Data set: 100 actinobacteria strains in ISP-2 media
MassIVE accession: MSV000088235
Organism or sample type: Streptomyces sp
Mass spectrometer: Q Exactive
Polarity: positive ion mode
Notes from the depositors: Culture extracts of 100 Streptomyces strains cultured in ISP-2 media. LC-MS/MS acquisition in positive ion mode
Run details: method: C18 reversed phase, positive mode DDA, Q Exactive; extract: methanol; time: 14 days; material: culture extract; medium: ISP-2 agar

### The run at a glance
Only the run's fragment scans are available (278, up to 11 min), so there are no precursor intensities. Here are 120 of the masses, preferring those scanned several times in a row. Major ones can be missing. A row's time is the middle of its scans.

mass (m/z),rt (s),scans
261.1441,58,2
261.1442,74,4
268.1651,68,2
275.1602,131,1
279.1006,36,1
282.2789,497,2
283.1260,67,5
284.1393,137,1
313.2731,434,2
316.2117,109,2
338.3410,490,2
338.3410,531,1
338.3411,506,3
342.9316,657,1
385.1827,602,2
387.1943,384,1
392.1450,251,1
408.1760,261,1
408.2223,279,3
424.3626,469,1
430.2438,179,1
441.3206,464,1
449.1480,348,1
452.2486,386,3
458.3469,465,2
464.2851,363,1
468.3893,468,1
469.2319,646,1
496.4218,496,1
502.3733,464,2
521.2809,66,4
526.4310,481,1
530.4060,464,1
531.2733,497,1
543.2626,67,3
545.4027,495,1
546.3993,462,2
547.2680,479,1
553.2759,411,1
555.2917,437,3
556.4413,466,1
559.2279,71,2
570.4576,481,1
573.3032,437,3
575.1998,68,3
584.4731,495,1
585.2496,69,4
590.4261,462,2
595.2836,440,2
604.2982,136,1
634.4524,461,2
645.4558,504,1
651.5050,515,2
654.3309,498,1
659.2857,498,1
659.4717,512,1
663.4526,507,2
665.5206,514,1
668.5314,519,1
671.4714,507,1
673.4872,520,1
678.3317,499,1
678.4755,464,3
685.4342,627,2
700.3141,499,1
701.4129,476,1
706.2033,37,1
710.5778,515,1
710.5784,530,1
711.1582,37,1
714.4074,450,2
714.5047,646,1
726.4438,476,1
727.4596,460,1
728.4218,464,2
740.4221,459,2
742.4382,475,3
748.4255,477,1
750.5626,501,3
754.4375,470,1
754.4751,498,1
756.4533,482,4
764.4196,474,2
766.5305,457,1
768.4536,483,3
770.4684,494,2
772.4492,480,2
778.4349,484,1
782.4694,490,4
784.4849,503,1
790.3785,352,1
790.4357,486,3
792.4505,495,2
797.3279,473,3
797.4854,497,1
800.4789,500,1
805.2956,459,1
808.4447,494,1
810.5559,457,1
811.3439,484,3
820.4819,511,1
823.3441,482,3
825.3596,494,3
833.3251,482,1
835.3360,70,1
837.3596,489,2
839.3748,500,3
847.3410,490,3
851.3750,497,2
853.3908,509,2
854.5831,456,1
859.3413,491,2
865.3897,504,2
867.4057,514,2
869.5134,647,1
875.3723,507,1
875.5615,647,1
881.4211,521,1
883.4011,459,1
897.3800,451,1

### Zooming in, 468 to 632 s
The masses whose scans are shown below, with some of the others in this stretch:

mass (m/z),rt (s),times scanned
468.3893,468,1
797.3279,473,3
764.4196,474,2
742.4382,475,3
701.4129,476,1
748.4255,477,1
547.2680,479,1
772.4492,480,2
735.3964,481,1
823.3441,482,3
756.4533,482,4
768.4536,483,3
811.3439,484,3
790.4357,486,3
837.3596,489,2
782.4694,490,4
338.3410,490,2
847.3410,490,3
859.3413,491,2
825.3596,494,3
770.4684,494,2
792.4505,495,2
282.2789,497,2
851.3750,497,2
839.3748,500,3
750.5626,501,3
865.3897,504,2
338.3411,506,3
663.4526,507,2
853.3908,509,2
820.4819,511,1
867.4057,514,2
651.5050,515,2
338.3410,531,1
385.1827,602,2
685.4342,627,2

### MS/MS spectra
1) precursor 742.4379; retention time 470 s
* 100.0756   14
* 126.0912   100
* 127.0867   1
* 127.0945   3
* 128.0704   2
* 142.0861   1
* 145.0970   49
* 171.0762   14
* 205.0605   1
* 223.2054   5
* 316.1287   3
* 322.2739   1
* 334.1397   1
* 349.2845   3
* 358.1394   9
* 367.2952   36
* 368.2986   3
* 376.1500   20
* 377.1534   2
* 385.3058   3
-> Tentative composition C39H60N5O9+. Confidence 0.81. Likely class: Carboxylic acids and derivatives.
Fragment ions:
  100.0756: C5H10NO+
  126.0912: C7H12NO+
  145.0970: C6H13N2O2+
  171.0762: C7H11N2O3+
  223.2054: C15H27O+
  358.1394: C18H20N3O5+
  367.2952: C21H39N2O3+
  376.1500: C18H22N3O6+

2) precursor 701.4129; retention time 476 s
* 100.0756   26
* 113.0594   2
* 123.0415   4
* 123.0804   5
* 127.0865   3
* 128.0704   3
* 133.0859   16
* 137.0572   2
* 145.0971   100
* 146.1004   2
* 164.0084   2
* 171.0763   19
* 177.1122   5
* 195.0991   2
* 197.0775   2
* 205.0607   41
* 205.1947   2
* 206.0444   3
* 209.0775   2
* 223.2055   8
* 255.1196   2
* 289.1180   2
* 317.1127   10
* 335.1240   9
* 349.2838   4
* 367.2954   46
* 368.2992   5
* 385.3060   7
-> By mass alone: 171.0763 C7H11N2O3+, 145.0971 C6H13N2O2+. Formula: undetermined. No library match.

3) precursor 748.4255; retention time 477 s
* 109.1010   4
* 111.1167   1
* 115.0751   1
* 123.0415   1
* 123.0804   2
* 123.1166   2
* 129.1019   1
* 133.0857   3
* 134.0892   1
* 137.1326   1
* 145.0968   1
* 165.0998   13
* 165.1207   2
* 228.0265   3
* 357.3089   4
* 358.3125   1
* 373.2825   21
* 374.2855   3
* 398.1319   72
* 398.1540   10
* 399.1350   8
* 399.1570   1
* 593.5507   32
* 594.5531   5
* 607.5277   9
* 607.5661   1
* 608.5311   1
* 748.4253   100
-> Tentative composition C39H59N5NaO8+. Confidence 0.51.
Fragment ions:
  109.1010: C8H13+
  165.0998: C7H14N2NaO+
  748.4253: precursor

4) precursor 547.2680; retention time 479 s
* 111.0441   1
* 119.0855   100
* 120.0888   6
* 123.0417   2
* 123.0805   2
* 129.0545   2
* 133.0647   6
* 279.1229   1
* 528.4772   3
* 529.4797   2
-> Tentative composition C28H39N2O9+. This scan alone may not settle the call. Confidence 0.51.
Fragment ions:
  119.0855: C9H11+
  133.0647: C9H9O+

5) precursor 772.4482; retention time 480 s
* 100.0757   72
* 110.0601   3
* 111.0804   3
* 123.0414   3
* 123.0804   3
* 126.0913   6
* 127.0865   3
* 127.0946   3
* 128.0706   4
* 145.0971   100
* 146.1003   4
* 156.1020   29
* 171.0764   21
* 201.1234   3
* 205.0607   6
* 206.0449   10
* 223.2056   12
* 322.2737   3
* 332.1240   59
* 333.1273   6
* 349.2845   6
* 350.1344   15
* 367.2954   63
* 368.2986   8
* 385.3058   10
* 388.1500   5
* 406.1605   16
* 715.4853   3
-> [M+H]+ of C40H61N5O10; a weak lead is CCCCCCCCCCCC(OC(=O)C(CCCCN(O)C(=O)CC)NC(=O)c1coc(-c2ccccc2O)n1)C(C)C(=O)NC1CCCCN(O)C1=O or something close to it. Confidence 0.51.
Ranked candidates for C40H61N5O10 [M+H]+:
  CCCCCCCCCCCC(OC(=O)C(CCCCN(O)C(=O)CC)NC(=O)c1coc(-c2ccccc2O)n1)C(C)C(=O)NC1CCCCN(O)C1=O (26%)
  other (74%)
Fragment ions:
  100.0757: C5H10NO+
  126.0913: C7H12NO+
  145.0971: C6H13N2O2+
  156.1020: C8H14NO2+
  171.0764: C7H11N2O3+
  205.0607: C10H9N2O3+
  206.0449: C10H8NO4+
  223.2056: C15H27O+
  332.1240: C16H18N3O5+
  349.2845: C21H37N2O2+
  350.1344: C16H20N3O6+
  367.2954: C21H39N2O3+
  385.3058: C21H41N2O4+
  388.1500: C19H22N3O6+

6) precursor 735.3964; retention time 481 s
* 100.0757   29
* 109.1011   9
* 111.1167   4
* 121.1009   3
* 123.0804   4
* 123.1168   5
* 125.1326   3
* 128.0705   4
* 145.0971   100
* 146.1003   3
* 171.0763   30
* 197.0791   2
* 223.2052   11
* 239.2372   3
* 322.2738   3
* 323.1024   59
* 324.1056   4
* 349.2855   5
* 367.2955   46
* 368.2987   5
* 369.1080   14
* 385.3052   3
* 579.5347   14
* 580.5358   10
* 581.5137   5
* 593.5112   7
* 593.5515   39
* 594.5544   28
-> By mass alone: 171.0763 C7H11N2O3+, 145.0971 C6H13N2O2+, 123.1168 C9H15+, 109.1011 C8H13+. Formula: undetermined. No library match.

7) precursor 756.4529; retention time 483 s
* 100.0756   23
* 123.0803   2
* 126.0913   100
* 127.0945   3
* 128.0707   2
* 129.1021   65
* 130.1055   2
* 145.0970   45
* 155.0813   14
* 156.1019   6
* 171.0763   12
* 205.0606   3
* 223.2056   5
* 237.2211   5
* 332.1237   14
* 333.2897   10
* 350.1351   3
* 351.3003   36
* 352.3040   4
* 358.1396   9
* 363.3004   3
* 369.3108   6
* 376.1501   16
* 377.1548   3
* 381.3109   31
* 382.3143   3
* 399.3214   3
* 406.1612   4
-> Tentative composition C40H62N5O9+. Confidence 0.72.
Fragment ions:
  100.0756: C5H10NO+
  126.0913: C7H12NO+
  129.1021: C6H13N2O+
  145.0970: C6H13N2O2+
  155.0813: C7H11N2O2+
  156.1019: C8H14NO2+
  171.0763: C7H11N2O3+
  223.2056: C15H27O+
  237.2211: C16H29O+
  332.1237: C16H18N3O5+
  333.2897: C21H37N2O+
  351.3003: C21H39N2O2+
  358.1396: C18H20N3O5+
  369.3108: C21H41N2O3+
  376.1501: C18H22N3O6+
  381.3109: C22H41N2O3+

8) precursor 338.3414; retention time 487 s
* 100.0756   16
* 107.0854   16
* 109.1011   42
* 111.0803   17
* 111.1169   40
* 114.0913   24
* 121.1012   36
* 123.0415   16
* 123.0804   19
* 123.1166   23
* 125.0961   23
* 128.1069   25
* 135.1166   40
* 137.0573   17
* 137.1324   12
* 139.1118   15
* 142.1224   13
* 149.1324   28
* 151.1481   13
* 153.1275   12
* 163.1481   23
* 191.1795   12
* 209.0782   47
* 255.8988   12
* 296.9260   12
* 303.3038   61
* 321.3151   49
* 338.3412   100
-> Tentatively the lipid FA 22:1 amide (C22H43NO, [M+H]+). Confidence 0.58.
Fragment ions:
  100.0756: C5H10NO+
  107.0854: C8H11+
  109.1011: C8H13+
  111.0803: C7H11O+
  111.1169: C8H15+
  114.0913: C6H12NO+
  121.1012: C9H13+
  123.0804: C8H11O+
  123.1166: C9H15+
  125.0961: C8H13O+
  128.1069: C7H14NO+
  135.1166: C10H15+
  137.1324: C10H17+
  139.1118: C9H15O+
  142.1224: C8H16NO+
  149.1324: C11H17+
  151.1481: C11H19+
  153.1275: C10H17O+
  163.1481: C12H19+
  303.3038: C22H39+
  321.3151: C22H41O+
  338.3412: precursor

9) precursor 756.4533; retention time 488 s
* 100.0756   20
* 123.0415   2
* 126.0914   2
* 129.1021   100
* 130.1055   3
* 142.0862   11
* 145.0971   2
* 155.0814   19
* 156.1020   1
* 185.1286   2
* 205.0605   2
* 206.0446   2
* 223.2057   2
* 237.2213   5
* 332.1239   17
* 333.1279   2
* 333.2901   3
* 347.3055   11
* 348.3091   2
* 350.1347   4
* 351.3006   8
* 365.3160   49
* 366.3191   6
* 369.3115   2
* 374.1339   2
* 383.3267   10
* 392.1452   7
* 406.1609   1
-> Tentative composition C40H62N5O9+. Confidence 0.72. Likely class: Carboxylic acids and derivatives.
Fragment ions:
  100.0756: C5H10NO+
  129.1021: C6H13N2O+
  142.0862: C7H12NO2+
  155.0814: C7H11N2O2+
  237.2213: C16H29O+
  332.1239: C16H18N3O5+
  347.3055: C22H39N2O+
  350.1347: C16H20N3O6+
  351.3006: C21H39N2O2+
  365.3160: C22H41N2O2+
  383.3267: C22H43N2O3+

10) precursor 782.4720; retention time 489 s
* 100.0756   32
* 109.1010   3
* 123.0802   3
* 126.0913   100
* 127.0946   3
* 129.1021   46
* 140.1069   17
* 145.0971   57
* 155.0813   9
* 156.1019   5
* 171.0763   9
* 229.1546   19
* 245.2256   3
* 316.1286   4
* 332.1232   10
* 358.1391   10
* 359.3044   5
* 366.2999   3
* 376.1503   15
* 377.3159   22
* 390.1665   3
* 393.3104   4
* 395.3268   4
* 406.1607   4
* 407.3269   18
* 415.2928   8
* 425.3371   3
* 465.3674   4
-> By mass alone: 171.0763 C7H11N2O3+, 145.0971 C6H13N2O2+. Formula: undetermined. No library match.

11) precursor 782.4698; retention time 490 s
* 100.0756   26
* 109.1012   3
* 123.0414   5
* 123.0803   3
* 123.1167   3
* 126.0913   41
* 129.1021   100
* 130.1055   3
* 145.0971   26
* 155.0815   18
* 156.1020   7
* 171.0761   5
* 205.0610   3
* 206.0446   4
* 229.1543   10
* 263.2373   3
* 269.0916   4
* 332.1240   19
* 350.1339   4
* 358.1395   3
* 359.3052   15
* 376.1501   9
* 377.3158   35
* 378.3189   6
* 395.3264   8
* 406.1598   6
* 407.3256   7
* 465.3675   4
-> Tentative composition C42H64N5O9+. Another ion of the same compound would help confirm this. Confidence 0.55.
Fragment ions:
  100.0756: C5H10NO+
  126.0913: C7H12NO+
  129.1021: C6H13N2O+
  145.0971: C6H13N2O2+
  155.0815: C7H11N2O2+
  156.1020: C8H14NO2+
  171.0761: C7H11N2O3+
  229.1543: C11H21N2O3+
  269.0916: C15H13N2O3+
  332.1240: C16H18N3O5+
  350.1339: C16H20N3O6+
  359.3052: C23H39N2O+
  376.1501: C18H22N3O6+
  377.3158: C23H41N2O2+
  395.3264: C23H43N2O3+

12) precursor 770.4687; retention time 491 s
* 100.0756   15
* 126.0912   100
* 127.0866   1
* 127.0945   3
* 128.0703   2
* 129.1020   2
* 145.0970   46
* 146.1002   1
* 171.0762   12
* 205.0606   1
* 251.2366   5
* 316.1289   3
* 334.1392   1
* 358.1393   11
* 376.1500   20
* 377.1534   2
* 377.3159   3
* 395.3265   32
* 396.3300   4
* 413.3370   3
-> Ion C41H64N5O9+, likely [M+H]+ of C41H63N5O9; structure open. Confidence 0.86.
Ranked candidates for C41H63N5O9 [M+H]+:
  CCCCCCCCCCCCCC(OC(=O)C(CCCCN(O)C(C)=O)NC(=O)c1coc(-c2ccccc2)n1)C(C)C(=O)NC1CCCCN(O)C1=O (in silico) (11%)
  other (89%)
Fragment ions:
  100.0756: C5H10NO+
  126.0912: C7H12NO+
  145.0970: C6H13N2O2+
  171.0762: C7H11N2O3+
  251.2366: C17H31O+
  358.1393: C18H20N3O5+
  376.1500: C18H22N3O6+
  395.3265: C23H43N2O3+

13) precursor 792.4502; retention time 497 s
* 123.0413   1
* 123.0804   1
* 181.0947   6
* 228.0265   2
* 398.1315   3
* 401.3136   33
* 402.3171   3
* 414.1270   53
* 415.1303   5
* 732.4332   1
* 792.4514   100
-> Comes out with scan 12, and together they fit one molecule, C41H63N5O9, as [M+H]+ there and [M+Na]+ here. [M+Na]+ of C41H63N5O9; a weak lead is Nocardimicin E, CCCCCCCCCCCCCC(OC(=O)C(CCCCN(O)C(C)=O)NC(=O)c1coc(-c2ccccc2O)n1)C(C)C(=O)NC1CCCCNC1=O or something close to it. Confidence 0.50.
Fragment ions:
  181.0947: C7H14N2NaO2+
  792.4514: precursor

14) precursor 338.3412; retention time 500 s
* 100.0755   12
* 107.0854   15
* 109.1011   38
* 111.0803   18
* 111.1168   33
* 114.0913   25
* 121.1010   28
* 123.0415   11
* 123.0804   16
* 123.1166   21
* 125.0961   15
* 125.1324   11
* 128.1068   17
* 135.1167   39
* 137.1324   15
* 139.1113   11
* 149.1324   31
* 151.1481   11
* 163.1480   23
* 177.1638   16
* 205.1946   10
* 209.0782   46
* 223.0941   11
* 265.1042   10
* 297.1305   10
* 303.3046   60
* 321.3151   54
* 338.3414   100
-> Tentatively the lipid FA 22:1 amide (C22H43NO, [M+H]+). Confidence 0.59.
Fragment ions:
  100.0755: C5H10NO+
  107.0854: C8H11+
  109.1011: C8H13+
  111.0803: C7H11O+
  111.1168: C8H15+
  114.0913: C6H12NO+
  121.1010: C9H13+
  123.0804: C8H11O+
  123.1166: C9H15+
  125.0961: C8H13O+
  125.1324: C9H17+
  128.1068: C7H14NO+
  135.1167: C10H15+
  137.1324: C10H17+
  139.1113: C9H15O+
  149.1324: C11H17+
  151.1481: C11H19+
  163.1480: C12H19+
  177.1638: C13H21+
  303.3046: C22H39+
  321.3151: C22H41O+
  338.3414: precursor

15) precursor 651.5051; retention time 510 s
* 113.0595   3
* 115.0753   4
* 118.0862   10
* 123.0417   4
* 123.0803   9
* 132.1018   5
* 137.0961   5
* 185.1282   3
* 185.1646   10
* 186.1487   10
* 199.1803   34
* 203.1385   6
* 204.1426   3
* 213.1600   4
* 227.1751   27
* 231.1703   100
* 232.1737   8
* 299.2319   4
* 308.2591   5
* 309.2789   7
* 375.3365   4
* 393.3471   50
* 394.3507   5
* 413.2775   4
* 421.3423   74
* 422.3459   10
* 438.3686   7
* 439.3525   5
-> Tentative composition C36H67N4O6+. Confidence 0.64.
Fragment ions:
  115.0753: C6H11O2+
  118.0862: C5H12NO2+
  123.0803: C8H11O+
  132.1018: C6H14NO2+
  137.0961: C9H13O+
  185.1646: C10H21N2O+
  186.1487: C10H20NO2+
  199.1803: C11H23N2O+
  203.1385: C9H19N2O3+
  227.1751: C12H23N2O2+
  231.1703: C11H23N2O3+
  299.2319: C16H31N2O3+
  308.2591: C19H34NO2+
  309.2789: C20H37O2+
  375.3365: C24H43N2O+
  393.3471: C24H45N2O2+
  421.3423: C25H45N2O3+
  438.3686: C25H48N3O3+
  439.3525: C25H47N2O4+

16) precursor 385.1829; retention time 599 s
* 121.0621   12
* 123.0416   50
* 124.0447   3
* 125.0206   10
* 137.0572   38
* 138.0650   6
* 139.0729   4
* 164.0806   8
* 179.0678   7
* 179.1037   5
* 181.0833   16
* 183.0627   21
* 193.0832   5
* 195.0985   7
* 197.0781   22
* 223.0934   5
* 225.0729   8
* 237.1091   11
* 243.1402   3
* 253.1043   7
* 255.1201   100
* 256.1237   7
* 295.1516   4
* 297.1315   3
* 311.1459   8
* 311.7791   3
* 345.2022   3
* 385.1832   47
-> Tentative composition C17H30NaO8+. Confidence 0.60.
Fragment ions:
  121.0621: C6H10NaO+
  123.0416: C5H8NaO2+
  125.0206: C4H6NaO3+
  137.0572: C6H10NaO2+
  179.0678: C8H12NaO3+
  179.1037: C9H16NaO2+
  181.0833: C8H14NaO3+
  183.0627: C7H12NaO4+
  193.0832: C9H14NaO3+
  195.0985: C9H16NaO3+
  197.0781: C8H14NaO4+
  223.0934: C10H16NaO4+
  225.0729: C9H14NaO5+
  237.1091: C11H18NaO4+
  253.1043: C11H18NaO5+
  255.1201: C11H20NaO5+
  311.1459: C14H24NaO6+
  385.1832: precursor

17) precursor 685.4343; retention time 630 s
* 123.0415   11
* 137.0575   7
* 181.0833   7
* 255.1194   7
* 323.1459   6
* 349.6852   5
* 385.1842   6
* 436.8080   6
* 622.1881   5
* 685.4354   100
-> Tentative composition C42H63NaO4P+. Another ion of the same compound would help confirm this.

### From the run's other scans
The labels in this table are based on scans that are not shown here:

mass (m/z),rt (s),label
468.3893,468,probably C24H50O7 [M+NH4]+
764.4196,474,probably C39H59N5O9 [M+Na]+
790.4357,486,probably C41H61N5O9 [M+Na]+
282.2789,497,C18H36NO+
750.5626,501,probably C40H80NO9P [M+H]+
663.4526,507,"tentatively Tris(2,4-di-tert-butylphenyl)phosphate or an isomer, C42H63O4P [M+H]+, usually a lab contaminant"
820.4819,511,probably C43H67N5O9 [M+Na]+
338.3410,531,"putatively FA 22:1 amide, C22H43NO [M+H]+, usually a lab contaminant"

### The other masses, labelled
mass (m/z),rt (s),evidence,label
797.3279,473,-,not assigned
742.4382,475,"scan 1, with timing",probably [M+H]+ of the molecule that gives 764.4196 (C39H59N5O9)
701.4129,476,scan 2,not assigned
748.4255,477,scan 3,tentatively C39H59N5NaO8+
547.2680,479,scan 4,tentatively C28H39N2O9+
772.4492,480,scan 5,"tentatively CCCCCCCCCCCC(OC(=O)C(CCCCN(O)C(=O)CC)NC(=O)c1coc(-c2ccccc2O)n1)C(C)C(=O)NC1CCCCN(O)C1=O or an isomer, C40H61N5O10 [M+H]+"
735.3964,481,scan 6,not assigned
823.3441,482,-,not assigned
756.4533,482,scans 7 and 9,tentatively C40H62N5O9+
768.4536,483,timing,probably [M+H]+ of the molecule that gives 790.4357 (C41H61N5O9)
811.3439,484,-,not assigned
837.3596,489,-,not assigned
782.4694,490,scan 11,tentatively C42H64N5O9+
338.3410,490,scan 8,"tentatively FA 22:1 amide, C22H43NO [M+H]+, usually a lab contaminant"
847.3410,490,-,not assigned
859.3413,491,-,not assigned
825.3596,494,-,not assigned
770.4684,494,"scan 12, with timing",probably [M+H]+ of the molecule that gives 792.4505 (tentatively Nocardimicin E or an isomer)
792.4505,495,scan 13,"tentatively Nocardimicin E or an isomer, C41H63N5O9 [M+Na]+"
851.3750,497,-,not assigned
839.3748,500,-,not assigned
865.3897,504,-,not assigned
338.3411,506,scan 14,"tentatively FA 22:1 amide, C22H43NO [M+H]+, usually a lab contaminant"
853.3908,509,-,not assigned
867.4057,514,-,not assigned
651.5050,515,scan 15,tentatively C36H67N4O6+
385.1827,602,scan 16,tentatively C17H30NaO8+
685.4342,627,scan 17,tentatively C42H63NaO4P+

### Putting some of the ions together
- At 474 s, 2 masses probably come from one molecule, C39H59N5O9: 764.4196 [M+Na]+ and 742.4382 [M+H]+.
- At 486 s, 2 masses probably come from one molecule, C41H61N5O9: 790.4357 [M+Na]+ and 768.4536 [M+H]+.
- At 495 s, 2 masses probably come from one molecule, tentatively Nocardimicin E or an isomer (C41H63N5O9): 792.4505 [M+Na]+ and 770.4684 [M+H]+.